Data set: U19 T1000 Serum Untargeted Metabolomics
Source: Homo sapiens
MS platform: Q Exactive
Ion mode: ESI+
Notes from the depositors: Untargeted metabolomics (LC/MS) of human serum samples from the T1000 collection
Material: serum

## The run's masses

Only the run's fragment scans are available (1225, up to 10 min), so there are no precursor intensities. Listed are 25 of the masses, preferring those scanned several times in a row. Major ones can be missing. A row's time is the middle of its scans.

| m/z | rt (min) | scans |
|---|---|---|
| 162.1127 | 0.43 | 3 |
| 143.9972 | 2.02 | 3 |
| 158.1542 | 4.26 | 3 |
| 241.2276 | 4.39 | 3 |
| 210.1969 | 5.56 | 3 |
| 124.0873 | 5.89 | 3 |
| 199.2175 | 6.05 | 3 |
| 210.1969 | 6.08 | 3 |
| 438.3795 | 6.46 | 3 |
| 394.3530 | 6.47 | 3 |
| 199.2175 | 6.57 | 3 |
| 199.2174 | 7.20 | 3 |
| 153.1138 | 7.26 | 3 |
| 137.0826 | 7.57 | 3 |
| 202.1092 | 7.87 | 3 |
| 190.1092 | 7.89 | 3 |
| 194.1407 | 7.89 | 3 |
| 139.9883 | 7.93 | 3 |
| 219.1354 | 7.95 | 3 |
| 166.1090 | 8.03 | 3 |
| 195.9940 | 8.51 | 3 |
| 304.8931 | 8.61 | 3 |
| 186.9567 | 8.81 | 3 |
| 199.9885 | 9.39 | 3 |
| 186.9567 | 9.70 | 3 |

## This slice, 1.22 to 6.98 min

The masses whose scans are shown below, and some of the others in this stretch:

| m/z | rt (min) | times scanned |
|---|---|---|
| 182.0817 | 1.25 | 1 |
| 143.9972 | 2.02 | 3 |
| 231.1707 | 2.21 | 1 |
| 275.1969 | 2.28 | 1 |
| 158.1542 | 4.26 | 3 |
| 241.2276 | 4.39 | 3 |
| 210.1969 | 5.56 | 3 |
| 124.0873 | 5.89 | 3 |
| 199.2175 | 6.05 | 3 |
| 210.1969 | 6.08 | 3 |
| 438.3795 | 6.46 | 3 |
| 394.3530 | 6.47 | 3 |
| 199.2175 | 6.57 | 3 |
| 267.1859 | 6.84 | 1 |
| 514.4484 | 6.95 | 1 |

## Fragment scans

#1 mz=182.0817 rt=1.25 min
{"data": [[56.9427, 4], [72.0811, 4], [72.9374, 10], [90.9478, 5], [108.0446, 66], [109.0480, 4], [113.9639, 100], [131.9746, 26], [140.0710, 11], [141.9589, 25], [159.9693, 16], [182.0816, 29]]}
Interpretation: Tentative composition C9H12NO3+. Some main peaks are unassigned, so the spectrum may be mixed.

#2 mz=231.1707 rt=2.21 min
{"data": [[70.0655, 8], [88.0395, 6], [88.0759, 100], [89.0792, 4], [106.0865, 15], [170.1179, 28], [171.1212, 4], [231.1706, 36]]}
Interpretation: Likely formula C11H22N2O3 ([M+H]+, ion C11H23N2O3+).
Possible structures for C11H22N2O3 [M+H]+ (probability):
- 12% O=C(NC1CCCCC1)OCCNCCO (in silico)
- 9% 3-cyclohexyl-1,1-bis(2-hydroxyethyl)urea, O=C(NC1CCCCC1)N(CCO)CCO
- 79% none of these
Peak assignments:
- 231.1706 = precursor
- 170.1179 = C9H16NO2+ (loss of C2H7NO)
- 106.0865 = C4H12NO2+
- 88.0759 = C4H10NO+
- 88.0395 = C3H6NO2+
- 70.0655 = C4H8N+

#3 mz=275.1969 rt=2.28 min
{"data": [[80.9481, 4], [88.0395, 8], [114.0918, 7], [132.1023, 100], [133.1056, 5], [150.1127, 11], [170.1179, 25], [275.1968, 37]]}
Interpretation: Tentatively 2-[bis(2-hydroxyethyl)amino]ethyl N-cyclohexylcarbamate, O=C(NC1CCCCC1)OCCN(CCO)CCO (C13H26N2O4, [M+H]+).
Possible structures for C13H26N2O4 [M+H]+ (probability):
- 67% 2-[bis(2-hydroxyethyl)amino]ethyl N-cyclohexylcarbamate, O=C(NC1CCCCC1)OCCN(CCO)CCO
- 33% none of these
Peak assignments:
- 275.1968 = precursor
- 170.1179 = C9H16NO2+
- 150.1127 = C6H16NO3+
- 132.1023 = C6H14NO2+
- 114.0918 = C6H12NO+
- 88.0395 = C3H6NO2+

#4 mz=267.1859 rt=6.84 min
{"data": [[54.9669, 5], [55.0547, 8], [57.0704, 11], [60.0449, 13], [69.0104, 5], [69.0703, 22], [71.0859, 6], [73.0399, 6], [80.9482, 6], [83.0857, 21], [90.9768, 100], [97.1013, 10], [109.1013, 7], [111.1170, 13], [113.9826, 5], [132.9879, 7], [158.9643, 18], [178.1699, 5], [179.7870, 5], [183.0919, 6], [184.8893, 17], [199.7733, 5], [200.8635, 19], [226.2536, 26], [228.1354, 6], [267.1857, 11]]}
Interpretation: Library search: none. Formula: undetermined. Fragments with one fitting formula: 111.1170 C8H15+, 109.1013 C8H13+, 97.1013 C7H13+, 83.0857 C6H11+, 71.0859 C5H11+, 69.0703 C5H9+, 60.0449 C2H6NO+, 57.0704 C4H9+, 55.0547 C4H7+.

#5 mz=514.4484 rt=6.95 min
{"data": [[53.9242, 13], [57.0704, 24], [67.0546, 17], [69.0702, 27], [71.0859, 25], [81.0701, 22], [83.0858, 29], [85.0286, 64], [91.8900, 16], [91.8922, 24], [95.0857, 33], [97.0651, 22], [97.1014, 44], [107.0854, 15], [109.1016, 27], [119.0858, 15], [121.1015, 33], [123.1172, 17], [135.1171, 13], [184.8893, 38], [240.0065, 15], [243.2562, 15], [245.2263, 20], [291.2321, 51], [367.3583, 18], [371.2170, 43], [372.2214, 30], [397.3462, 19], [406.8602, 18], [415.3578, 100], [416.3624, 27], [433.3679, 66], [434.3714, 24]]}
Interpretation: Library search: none. Tentative formulas, best first: C30H60NO5+, score 0.31. Fragments with one fitting formula: 135.1171 C10H15+, 123.1172 C9H15+, 121.1015 C9H13+, 119.0858 C9H11+, 109.1016 C8H13+, 107.0854 C8H11+, 97.1014 C7H13+, 97.0651 C6H9O+, 95.0857 C7H11+, 85.0286 C4H5O2+, 83.0858 C6H11+, 81.0701 C6H9+, 71.0859 C5H11+, 69.0702 C5H9+, 67.0546 C5H7+, 57.0704 C4H9+.

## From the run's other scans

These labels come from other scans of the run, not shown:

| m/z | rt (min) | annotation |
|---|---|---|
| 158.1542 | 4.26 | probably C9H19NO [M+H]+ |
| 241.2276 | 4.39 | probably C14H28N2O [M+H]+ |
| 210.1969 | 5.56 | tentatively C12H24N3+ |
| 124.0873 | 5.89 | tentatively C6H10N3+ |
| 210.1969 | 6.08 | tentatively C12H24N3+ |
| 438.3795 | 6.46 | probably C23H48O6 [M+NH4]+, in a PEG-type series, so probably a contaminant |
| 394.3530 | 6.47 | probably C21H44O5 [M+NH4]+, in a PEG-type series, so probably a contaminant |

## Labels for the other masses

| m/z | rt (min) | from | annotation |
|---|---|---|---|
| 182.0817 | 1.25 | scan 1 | tentatively C9H12NO3+ (the spectrum may be mixed) |
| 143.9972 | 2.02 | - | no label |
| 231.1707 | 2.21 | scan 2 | probably C11H22N2O3 [M+H]+ |
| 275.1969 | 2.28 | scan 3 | tentatively 2-[bis(2-hydroxyethyl)amino]ethyl N-cyclohexylcarbamate, C13H26N2O4 [M+H]+, usually a lab contaminant |
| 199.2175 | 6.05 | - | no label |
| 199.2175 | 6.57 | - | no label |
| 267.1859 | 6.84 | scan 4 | no label |
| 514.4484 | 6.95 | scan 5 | no label |